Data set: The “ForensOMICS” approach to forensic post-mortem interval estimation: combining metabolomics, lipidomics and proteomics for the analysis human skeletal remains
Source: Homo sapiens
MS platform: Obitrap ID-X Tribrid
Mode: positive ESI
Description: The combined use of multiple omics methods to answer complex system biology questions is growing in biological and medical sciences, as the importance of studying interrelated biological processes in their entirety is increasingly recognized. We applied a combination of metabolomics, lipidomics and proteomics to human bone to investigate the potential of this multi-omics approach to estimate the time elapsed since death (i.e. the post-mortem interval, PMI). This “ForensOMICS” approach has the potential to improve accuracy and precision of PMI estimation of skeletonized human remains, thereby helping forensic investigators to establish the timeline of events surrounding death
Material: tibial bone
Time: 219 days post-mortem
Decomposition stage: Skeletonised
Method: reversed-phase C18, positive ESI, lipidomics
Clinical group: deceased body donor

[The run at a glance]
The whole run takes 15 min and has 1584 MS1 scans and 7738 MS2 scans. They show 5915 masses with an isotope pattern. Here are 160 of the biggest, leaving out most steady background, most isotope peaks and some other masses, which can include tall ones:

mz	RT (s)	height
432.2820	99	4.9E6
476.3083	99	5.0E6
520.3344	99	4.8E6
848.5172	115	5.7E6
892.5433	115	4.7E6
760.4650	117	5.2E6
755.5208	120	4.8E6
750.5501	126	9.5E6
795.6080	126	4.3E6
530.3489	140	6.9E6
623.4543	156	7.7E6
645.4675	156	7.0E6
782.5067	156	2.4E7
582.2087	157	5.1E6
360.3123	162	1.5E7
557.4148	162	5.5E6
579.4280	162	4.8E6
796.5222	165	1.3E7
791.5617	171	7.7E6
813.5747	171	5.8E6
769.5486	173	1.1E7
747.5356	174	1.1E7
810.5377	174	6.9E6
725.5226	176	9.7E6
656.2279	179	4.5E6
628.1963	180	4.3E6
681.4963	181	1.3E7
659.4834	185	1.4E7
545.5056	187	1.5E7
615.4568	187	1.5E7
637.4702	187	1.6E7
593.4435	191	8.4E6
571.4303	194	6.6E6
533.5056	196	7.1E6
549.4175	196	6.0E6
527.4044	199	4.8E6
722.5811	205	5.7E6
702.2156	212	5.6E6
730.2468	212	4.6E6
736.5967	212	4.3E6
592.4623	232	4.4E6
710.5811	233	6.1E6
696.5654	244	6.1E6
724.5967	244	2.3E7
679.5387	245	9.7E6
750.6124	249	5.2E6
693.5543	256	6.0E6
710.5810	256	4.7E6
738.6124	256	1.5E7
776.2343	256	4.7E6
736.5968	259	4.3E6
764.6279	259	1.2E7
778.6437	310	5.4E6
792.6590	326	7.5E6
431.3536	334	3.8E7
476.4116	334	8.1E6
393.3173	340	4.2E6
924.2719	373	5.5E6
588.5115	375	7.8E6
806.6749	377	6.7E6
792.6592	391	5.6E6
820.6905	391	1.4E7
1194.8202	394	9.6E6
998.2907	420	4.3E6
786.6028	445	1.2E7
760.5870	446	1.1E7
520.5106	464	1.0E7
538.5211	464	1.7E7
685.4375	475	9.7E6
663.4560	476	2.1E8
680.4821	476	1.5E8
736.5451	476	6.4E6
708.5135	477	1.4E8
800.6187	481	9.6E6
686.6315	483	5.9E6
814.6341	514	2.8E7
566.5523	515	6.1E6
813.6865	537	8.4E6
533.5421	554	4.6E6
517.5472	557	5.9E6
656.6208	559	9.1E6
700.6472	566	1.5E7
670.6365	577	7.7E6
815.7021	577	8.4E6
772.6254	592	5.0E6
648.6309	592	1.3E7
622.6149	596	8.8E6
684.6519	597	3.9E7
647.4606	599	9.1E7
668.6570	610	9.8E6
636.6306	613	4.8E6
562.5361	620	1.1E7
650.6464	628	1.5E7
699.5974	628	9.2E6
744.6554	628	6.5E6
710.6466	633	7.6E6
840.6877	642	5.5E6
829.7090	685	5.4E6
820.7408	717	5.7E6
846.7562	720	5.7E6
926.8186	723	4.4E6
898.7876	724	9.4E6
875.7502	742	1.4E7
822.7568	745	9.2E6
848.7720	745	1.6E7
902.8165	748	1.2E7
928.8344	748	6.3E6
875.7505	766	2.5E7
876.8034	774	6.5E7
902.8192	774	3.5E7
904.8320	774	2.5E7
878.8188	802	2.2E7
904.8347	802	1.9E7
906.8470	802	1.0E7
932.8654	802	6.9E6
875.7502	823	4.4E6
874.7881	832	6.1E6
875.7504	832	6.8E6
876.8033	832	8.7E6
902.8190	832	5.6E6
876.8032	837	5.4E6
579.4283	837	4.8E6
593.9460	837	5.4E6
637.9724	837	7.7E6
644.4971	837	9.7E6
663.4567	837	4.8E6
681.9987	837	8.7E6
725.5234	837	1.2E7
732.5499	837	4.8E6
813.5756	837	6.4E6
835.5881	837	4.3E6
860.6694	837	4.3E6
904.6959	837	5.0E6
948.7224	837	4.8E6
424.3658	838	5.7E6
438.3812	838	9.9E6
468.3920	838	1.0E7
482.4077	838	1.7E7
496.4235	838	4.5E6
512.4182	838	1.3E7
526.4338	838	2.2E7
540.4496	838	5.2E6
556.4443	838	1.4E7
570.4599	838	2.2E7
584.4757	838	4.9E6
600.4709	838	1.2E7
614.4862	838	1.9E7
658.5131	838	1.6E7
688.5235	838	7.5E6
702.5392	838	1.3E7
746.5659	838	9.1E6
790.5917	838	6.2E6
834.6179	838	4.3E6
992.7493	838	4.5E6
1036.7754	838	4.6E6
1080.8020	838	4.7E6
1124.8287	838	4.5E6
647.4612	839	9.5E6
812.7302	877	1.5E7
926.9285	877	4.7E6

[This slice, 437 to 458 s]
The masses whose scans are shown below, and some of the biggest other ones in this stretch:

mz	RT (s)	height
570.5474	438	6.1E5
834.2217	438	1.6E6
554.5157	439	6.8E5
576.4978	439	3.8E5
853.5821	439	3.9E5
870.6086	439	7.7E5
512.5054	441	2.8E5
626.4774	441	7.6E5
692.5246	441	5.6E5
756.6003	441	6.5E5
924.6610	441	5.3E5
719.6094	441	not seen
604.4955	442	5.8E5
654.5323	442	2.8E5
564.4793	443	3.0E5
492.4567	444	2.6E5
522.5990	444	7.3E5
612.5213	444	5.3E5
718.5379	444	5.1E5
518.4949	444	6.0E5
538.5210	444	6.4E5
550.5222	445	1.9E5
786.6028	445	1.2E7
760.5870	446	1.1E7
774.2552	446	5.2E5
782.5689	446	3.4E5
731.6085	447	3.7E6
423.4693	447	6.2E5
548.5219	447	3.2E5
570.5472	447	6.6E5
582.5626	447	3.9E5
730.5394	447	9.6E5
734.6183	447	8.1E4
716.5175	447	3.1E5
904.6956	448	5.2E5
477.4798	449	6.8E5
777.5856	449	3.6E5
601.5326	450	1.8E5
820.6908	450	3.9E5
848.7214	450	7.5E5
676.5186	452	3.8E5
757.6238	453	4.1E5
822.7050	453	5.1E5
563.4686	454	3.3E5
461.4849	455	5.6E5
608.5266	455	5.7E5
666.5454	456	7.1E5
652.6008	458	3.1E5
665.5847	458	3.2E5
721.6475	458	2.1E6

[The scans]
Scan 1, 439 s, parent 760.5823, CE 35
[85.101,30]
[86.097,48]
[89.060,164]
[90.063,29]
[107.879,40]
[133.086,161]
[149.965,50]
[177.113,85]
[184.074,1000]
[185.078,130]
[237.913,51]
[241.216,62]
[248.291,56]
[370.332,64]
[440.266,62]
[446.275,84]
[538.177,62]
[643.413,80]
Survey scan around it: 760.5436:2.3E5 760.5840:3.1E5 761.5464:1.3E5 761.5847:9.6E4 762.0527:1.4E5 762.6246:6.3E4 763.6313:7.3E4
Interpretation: Low-mass fragments fit 89.060 C4H9O2+. Often a marker: 89.060 (polyethylene glycol unit); isomers are possible. Formula: undetermined. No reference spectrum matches.

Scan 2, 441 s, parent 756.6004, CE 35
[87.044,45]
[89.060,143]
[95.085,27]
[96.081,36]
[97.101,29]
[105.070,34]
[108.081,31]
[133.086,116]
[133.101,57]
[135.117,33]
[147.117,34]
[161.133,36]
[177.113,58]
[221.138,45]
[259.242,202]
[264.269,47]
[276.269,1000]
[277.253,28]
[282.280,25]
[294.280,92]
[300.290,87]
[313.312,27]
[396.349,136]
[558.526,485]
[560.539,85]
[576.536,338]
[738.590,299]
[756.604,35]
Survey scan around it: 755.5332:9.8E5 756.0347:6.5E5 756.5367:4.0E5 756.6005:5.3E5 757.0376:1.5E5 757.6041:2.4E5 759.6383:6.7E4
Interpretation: Likely formula C43H81NO9 ([M+H]+, ion C43H82NO9+). (p = 0.99). Likely class: Sphingolipids.
Fragment ions:
- 756.604 precursor
- 738.590 C43H80NO8+ (H2O lost)
- 576.536 C37H70NO3+
- 560.539 C37H70NO2+
- 558.526 C37H68NO2+
- 396.349 C24H46NO3+
- 300.290 C18H38NO2+
- 294.280 C19H36NO+
- 276.269 C19H34N+
- 264.269 C18H34N+
- 259.242 C19H31+
- 87.044 C4H7O2+

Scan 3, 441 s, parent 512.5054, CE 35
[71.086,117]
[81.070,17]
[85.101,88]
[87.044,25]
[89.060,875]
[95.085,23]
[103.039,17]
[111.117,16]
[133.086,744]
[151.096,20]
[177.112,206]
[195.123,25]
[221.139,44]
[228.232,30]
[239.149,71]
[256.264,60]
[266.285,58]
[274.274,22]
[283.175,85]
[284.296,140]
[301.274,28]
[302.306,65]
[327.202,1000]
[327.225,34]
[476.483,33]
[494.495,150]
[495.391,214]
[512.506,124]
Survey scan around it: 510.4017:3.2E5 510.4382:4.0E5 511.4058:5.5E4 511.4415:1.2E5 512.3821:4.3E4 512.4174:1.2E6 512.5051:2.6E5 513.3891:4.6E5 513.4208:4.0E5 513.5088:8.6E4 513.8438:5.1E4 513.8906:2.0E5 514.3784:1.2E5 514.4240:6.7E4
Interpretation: Composition C32H66NO3+; not identified further. (p = 0.95) Likely class: Sphingolipids. The spectrum may be mixed.
Fragment ions:
- 512.506 precursor
- 494.495 C32H64NO2+ (H2O lost)
- 302.306 C18H40NO2+
- 284.296 C18H38NO+
- 266.285 C18H36N+
- 256.264 C16H34NO+
- 85.101 C6H13+
- 71.086 C5H11+

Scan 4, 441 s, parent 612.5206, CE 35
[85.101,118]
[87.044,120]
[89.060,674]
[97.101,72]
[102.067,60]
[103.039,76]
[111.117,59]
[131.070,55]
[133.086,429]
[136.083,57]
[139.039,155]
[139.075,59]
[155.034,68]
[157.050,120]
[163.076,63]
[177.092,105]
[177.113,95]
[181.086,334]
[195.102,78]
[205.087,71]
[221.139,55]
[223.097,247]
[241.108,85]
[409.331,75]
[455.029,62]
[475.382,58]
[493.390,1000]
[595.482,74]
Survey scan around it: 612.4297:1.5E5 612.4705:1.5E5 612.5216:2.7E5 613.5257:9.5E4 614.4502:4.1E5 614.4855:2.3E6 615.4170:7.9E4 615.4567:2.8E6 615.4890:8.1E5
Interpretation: Low-mass fragments fit 157.050 C7H9O4+, 155.034 C7H7O4+, 139.039 C7H7O3+, 131.070 C6H11O3+, 111.117 C8H15+, 103.039 C4H7O3+, 97.101 C7H13+, 89.060 C4H9O2+, 87.044 C4H7O2+, 85.101 C6H13+. Often a marker: 89.060 (polyethylene glycol unit); isomers are possible. Formula: undetermined. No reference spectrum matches. The spectrum may be mixed.

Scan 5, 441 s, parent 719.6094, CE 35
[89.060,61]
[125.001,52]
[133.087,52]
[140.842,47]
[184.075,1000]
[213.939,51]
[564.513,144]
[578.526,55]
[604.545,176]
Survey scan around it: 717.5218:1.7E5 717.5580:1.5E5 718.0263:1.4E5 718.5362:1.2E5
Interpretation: Likely formula C40H83N2O6P ([M+H]+, ion C40H84N2O6P+). This scan alone may not settle the call. (p = 0.81).
Fragment ions:
- 604.545 C35H75NO4P+
- 578.526 C33H73NO4P+
- 564.513 C32H71NO4P+
- 184.075 C12H10NO+

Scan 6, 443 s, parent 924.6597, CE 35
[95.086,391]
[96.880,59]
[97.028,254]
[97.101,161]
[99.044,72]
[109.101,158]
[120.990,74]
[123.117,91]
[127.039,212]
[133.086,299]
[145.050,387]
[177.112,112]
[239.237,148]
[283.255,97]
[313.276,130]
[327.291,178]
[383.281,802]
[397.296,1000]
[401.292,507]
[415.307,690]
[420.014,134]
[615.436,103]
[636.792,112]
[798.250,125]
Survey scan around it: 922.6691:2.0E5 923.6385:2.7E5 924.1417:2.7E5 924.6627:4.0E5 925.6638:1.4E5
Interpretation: Likely formula C48H90O15 ([M+NH4]+, ion C48H94NO15+). (p = 0.72).
Fragment ions:
- 615.436 C33H61NO9+•
- 415.307 C23H43O6+
- 401.292 C22H41O6+
- 397.296 C23H41O5+
- 383.281 C22H39O5+
- 327.291 C20H39O3+
- 313.276 C22H35N+•
- 239.237 C16H31O+
- 177.112 C8H17O4+
- 145.050 C6H9O4+
- 127.039 C6H7O3+
- 123.117 C9H15+
- 109.101 C8H13+
- 99.044 C5H7O2+
- 97.101 C7H13+
- 97.028 C5H5O2+
- 95.086 C7H11+
Possible structures for C48H90O15 [M+NH4]+ (probability):
- CCCCCCCCCCCCCCCCC(=O)OCC1OC(OCC(O)COC(=O)CCCCCCCCCCCCCCC)C(O)C(OC2OC(CO)C(O)C(O)C2O)C1O, p=25%
- other, p=75%

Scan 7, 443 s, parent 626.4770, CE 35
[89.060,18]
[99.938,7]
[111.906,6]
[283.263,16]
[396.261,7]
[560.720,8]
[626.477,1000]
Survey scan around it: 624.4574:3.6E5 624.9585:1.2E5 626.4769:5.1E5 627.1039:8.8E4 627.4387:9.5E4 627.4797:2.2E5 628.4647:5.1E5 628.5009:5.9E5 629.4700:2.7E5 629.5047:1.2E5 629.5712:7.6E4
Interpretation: Likely formula C37H65NO5 ([M+Na]+, ion C37H65NNaO5+). Another ion of the same compound would help confirm this. (p = 0.90).
Fragment ions:
- 626.477 precursor
- 283.263 C18H35O2+

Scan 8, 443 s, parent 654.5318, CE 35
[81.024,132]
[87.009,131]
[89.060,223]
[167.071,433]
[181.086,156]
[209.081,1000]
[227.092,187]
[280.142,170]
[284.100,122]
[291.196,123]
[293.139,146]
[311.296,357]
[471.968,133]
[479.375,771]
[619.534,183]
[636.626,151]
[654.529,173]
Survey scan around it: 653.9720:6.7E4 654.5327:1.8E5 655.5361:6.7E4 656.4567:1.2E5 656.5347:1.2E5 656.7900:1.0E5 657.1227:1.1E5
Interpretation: Low-mass fragments fit 167.071 C9H11O3+, 89.060 C4H9O2+. Often a marker: 89.060 (polyethylene glycol unit); isomers are possible. Formula: undetermined. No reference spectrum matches.

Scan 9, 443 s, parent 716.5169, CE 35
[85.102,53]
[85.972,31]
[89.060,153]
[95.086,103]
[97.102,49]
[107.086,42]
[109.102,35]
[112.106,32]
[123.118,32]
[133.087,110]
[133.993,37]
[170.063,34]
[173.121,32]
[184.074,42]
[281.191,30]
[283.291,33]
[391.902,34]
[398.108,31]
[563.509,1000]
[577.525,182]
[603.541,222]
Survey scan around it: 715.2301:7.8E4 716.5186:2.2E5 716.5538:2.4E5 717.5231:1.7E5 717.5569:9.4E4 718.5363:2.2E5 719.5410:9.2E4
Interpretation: Ion formula probably C35H74NO13+. The call may need more than this one scan. The spectrum may be mixed.

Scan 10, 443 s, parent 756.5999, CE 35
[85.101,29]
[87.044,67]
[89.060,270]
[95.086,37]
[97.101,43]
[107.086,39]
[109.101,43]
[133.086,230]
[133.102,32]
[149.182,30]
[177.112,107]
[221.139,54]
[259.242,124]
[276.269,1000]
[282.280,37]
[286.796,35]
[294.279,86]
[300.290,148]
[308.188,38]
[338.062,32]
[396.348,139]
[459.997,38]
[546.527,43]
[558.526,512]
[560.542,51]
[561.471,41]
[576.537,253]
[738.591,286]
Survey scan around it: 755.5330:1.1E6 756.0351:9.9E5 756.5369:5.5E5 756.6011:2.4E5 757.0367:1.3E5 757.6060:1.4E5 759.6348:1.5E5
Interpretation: Likely formula C43H81NO9 ([M+H]+, ion C43H82NO9+). (p = 0.98) Likely class: Sphingolipids. The spectrum may be mixed.
Fragment ions:
- 738.591 C43H80NO8+ (H2O lost)
- 576.537 C37H70NO3+
- 561.471 C32H65O7+
- 560.542 C37H70NO2+
- 558.526 C37H68NO2+
- 396.348 C24H46NO3+
- 300.290 C18H38NO2+
- 294.279 C19H36NO+
- 276.269 C19H34N+
- 259.242 C19H31+
- 109.101 C8H13+
- 97.101 C7H13+
- 87.044 C4H7O2+

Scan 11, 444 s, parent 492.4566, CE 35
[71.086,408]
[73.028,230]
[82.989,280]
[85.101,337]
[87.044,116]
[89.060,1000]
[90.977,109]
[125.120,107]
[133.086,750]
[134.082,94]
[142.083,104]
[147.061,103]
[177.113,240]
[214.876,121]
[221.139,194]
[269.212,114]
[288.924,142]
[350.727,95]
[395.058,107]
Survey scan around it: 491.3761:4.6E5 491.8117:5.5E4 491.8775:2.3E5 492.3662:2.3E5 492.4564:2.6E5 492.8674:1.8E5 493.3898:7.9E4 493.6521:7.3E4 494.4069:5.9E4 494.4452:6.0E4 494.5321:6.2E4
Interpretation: Low-mass fragments fit 89.060 C4H9O2+, 87.044 C4H7O2+, 85.101 C6H13+, 73.028 C3H5O2+, 71.086 C5H11+. Often a marker: 89.060 (polyethylene glycol unit); isomers are possible. Formula: undetermined. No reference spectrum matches. The spectrum may be mixed.

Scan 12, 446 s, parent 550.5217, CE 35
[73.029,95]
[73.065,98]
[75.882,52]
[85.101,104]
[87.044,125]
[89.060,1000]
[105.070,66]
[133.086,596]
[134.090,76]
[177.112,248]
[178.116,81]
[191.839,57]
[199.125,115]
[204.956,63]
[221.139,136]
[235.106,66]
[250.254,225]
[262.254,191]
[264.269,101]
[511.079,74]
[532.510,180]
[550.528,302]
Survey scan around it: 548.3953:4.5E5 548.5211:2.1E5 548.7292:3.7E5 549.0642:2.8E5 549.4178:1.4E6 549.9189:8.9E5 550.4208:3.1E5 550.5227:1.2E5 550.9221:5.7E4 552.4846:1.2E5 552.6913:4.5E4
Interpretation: Tentatively the lipid Cer 35:2;O2 (C35H67NO3, [M+H]+). (p = 0.60) The spectrum may be mixed.
Fragment ions:
- 532.510 C35H66NO2+ (H2O lost)
- 264.269 C18H34N+
- 262.254 C18H32N+
- 250.254 C17H32N+
- 105.070 C8H9+
- 87.044 C4H7O2+
- 85.101 C6H13+
- 73.065 C4H9O+
- 73.029 C3H5O2+

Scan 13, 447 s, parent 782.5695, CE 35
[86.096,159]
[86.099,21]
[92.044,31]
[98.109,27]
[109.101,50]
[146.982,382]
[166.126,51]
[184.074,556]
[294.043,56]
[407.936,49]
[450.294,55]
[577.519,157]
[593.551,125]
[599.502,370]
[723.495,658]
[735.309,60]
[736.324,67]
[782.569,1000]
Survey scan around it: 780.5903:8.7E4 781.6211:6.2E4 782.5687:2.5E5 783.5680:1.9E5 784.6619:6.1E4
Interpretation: Lipid PC 34:1 (C42H82NO8P, [M+Na]+); chains and positions are not fixed. (p = 0.92).
Fragment ions:
- 782.569 precursor
- 723.495 C39H73NaO8P+ (C3H9N lost)
- 577.519 C37H69O4+
- 146.982 C2H5NaO4P+
- 109.101 C8H13+
- 86.096 C5H12N+

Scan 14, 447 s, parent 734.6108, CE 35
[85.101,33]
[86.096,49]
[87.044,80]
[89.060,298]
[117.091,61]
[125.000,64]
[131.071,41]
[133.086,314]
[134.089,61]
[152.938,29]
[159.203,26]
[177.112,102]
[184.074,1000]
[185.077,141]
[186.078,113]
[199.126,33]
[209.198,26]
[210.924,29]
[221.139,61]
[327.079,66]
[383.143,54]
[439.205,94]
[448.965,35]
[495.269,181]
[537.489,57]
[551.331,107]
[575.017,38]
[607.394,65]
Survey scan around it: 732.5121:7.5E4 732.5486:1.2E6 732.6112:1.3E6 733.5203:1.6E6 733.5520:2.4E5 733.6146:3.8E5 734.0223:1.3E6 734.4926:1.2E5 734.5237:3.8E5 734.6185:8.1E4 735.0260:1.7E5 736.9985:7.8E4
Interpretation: ether phosphatidylcholine; PC O-33:0; C41H84NO7P; [M+H]+.
Fragment ions:
- 537.489 C34H65O4+
- 184.074 C5H15NO4P+
- 131.071 C6H11O3+
- 125.000 C2H6O4P+
- 117.091 C6H13O2+
- 87.044 C4H7O2+
- 86.096 C5H12N+

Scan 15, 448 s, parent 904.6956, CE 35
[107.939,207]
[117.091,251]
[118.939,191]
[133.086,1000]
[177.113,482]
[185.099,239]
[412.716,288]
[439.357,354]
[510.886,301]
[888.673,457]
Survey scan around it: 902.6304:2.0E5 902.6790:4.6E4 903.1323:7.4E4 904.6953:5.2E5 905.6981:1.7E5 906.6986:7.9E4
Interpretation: Low-mass fragments fit 117.091 C6H13O2+. Formula: undetermined. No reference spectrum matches.

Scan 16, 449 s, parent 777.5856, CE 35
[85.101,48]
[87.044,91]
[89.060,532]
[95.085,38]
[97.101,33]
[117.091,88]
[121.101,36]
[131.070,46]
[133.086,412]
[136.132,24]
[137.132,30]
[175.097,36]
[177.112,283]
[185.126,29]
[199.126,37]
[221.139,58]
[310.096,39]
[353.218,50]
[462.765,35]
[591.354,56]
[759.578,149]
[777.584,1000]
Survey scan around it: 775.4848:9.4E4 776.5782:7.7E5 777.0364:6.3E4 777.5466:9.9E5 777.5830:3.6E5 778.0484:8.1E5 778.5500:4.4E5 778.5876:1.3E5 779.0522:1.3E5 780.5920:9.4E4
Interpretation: Low-mass fragments fit 137.132 C10H17+, 131.070 C6H11O3+, 121.101 C9H13+, 117.091 C6H13O2+, 97.101 C7H13+, 95.085 C7H11+, 89.060 C4H9O2+, 87.044 C4H7O2+, 85.101 C6H13+. Often a marker: 89.060 (polyethylene glycol unit); isomers are possible. Formula: undetermined. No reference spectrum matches. The spectrum may be mixed.

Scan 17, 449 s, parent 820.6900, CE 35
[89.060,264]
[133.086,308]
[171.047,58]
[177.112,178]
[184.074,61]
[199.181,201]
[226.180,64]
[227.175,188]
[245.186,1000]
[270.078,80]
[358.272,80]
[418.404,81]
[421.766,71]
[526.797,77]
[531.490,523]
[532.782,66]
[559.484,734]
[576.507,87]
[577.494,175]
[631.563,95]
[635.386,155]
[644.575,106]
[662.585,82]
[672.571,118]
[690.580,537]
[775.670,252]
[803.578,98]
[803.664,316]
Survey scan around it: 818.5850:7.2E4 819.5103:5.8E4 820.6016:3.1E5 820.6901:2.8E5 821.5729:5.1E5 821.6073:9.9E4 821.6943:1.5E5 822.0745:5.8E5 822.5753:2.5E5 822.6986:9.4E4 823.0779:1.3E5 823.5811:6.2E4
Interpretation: Neutral losses: NH3 to 803.664. Low-mass fragments fit 89.060 C4H9O2+. Often a marker: 89.060 (polyethylene glycol unit); isomers are possible. Formula: undetermined. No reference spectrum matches. The spectrum may be mixed.

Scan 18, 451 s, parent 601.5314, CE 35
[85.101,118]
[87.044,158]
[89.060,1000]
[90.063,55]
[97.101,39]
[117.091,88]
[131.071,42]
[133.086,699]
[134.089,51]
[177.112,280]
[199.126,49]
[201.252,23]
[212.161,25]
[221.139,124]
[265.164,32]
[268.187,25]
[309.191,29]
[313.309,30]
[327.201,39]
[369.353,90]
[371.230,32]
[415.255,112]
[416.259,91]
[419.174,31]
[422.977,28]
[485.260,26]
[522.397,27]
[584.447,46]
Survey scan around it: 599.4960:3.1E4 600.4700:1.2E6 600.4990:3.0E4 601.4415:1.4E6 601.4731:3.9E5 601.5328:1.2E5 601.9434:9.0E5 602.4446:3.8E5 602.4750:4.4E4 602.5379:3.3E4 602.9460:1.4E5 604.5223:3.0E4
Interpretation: Low-mass fragments fit 117.091 C6H13O2+, 89.060 C4H9O2+, 87.044 C4H7O2+, 85.101 C6H13+. Often a marker: 89.060 (polyethylene glycol unit); isomers are possible. Formula: undetermined. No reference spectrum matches. The spectrum may be mixed.

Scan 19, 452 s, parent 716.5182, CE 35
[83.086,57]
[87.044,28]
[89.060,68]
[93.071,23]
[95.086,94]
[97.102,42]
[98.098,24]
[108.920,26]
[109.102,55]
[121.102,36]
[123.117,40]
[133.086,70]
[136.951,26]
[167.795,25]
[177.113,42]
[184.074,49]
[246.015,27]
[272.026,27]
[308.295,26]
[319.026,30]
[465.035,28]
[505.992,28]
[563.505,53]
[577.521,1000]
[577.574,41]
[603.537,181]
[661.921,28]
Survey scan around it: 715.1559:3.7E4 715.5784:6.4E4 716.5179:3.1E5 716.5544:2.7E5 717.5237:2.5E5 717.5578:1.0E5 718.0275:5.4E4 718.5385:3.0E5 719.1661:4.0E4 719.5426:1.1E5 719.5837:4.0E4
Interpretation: Low-mass fragments fit 109.102 C8H13+, 95.086 C7H11+, 89.060 C4H9O2+, 83.086 C6H11+. Formula: undetermined. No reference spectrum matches.

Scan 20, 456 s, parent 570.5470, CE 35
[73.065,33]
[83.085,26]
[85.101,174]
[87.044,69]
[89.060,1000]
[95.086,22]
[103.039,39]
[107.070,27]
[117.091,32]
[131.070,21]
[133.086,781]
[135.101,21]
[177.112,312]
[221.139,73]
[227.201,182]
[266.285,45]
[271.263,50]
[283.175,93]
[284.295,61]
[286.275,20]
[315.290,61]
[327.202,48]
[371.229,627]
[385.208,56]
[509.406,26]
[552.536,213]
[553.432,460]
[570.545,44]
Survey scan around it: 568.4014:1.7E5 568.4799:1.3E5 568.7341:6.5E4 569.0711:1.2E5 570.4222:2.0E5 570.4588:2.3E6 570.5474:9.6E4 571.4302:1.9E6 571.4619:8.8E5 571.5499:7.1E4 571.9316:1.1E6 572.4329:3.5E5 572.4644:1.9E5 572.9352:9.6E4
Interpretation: Tentatively the lipid Cer 35:0;O3 (C35H71NO4, [M+H]+). (p = 0.68) The spectrum may be mixed.
Fragment ions:
- 570.545 precursor
- 552.536 C35H70NO3+ (H2O lost)
- 315.290 C19H39O3+
- 284.295 C18H38NO+
- 271.263 C17H35O2+
- 266.285 C18H36N+
- 227.201 C14H27O2+
- 87.044 C4H7O2+
- 85.101 C6H13+

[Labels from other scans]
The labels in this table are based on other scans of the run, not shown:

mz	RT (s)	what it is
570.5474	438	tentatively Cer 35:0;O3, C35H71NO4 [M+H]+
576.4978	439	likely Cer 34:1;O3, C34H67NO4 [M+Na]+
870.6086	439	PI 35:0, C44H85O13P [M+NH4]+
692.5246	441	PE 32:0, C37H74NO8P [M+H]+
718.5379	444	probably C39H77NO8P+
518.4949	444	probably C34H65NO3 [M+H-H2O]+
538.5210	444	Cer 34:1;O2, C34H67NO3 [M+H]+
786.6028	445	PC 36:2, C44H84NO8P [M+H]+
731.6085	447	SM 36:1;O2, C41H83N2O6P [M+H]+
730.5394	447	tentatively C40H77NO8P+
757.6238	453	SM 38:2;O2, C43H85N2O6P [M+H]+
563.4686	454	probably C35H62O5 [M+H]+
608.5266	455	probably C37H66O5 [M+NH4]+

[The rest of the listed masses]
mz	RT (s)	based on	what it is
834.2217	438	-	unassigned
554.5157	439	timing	probably [M+H]+ of the molecule that gives 576.4978 (likely Cer 34:1;O3)
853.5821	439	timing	probably [M+H]+ of the molecule that gives 870.6086 (PI 35:0)
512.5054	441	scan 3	C32H66NO3+ (the spectrum may be mixed)
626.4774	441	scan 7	probably C37H65NO5 [M+Na]+
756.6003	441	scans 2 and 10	probably C43H81NO9 [M+H]+
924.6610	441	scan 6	probably C48H90O15 [M+NH4]+
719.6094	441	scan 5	probably C40H83N2O6P [M+H]+ (not in the survey scan, so doubtful)
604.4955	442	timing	probably [M+H]+ of the molecule that gives 626.4774 (C37H65NO5)
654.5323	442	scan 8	unassigned
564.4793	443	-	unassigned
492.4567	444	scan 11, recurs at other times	unassigned (perhaps background, or a peak's tail)
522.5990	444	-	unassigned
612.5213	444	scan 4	unassigned
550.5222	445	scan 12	tentatively Cer 35:2;O2, C35H67NO3 [M+H]+ (the spectrum may be mixed)
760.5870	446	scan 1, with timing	probably [M+H]+ of the molecule that gives 782.5689 (PC 34:1)
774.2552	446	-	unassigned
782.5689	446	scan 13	PC 34:1, C42H82NO8P [M+Na]+
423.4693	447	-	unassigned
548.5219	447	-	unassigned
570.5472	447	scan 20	tentatively Cer 35:0;O3, C35H71NO4 [M+H]+ (the spectrum may be mixed)
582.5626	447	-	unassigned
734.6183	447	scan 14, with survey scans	probably an isotope peak of 731.6085, and not the ion that its scan alone suggests
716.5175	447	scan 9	tentatively C35H74NO13+ (the spectrum may be mixed)
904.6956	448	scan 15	unassigned
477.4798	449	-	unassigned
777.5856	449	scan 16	unassigned
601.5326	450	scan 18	unassigned
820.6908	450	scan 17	unassigned
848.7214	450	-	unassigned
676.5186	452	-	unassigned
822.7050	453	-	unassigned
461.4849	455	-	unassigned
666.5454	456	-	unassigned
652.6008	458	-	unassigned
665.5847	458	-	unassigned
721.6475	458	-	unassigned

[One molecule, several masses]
- At 439 s, 2 masses probably come from one molecule, PI 35:0 (C44H85O13P): 870.6086 [M+NH4]+ and 853.5821 [M+H]+.
- At 439 s, 2 masses probably come from one molecule, likely Cer 34:1;O3 (C34H67NO4): 576.4978 [M+Na]+ and 554.5157 [M+H]+.
- At 441 s, 2 masses probably come from one molecule, C37H65NO5: 626.4774 [M+Na]+ and 604.4955 [M+H]+.
- At 446 s, 2 masses probably come from one molecule, PC 34:1 (C42H82NO8P): 782.5689 [M+Na]+ and 760.5870 [M+H]+.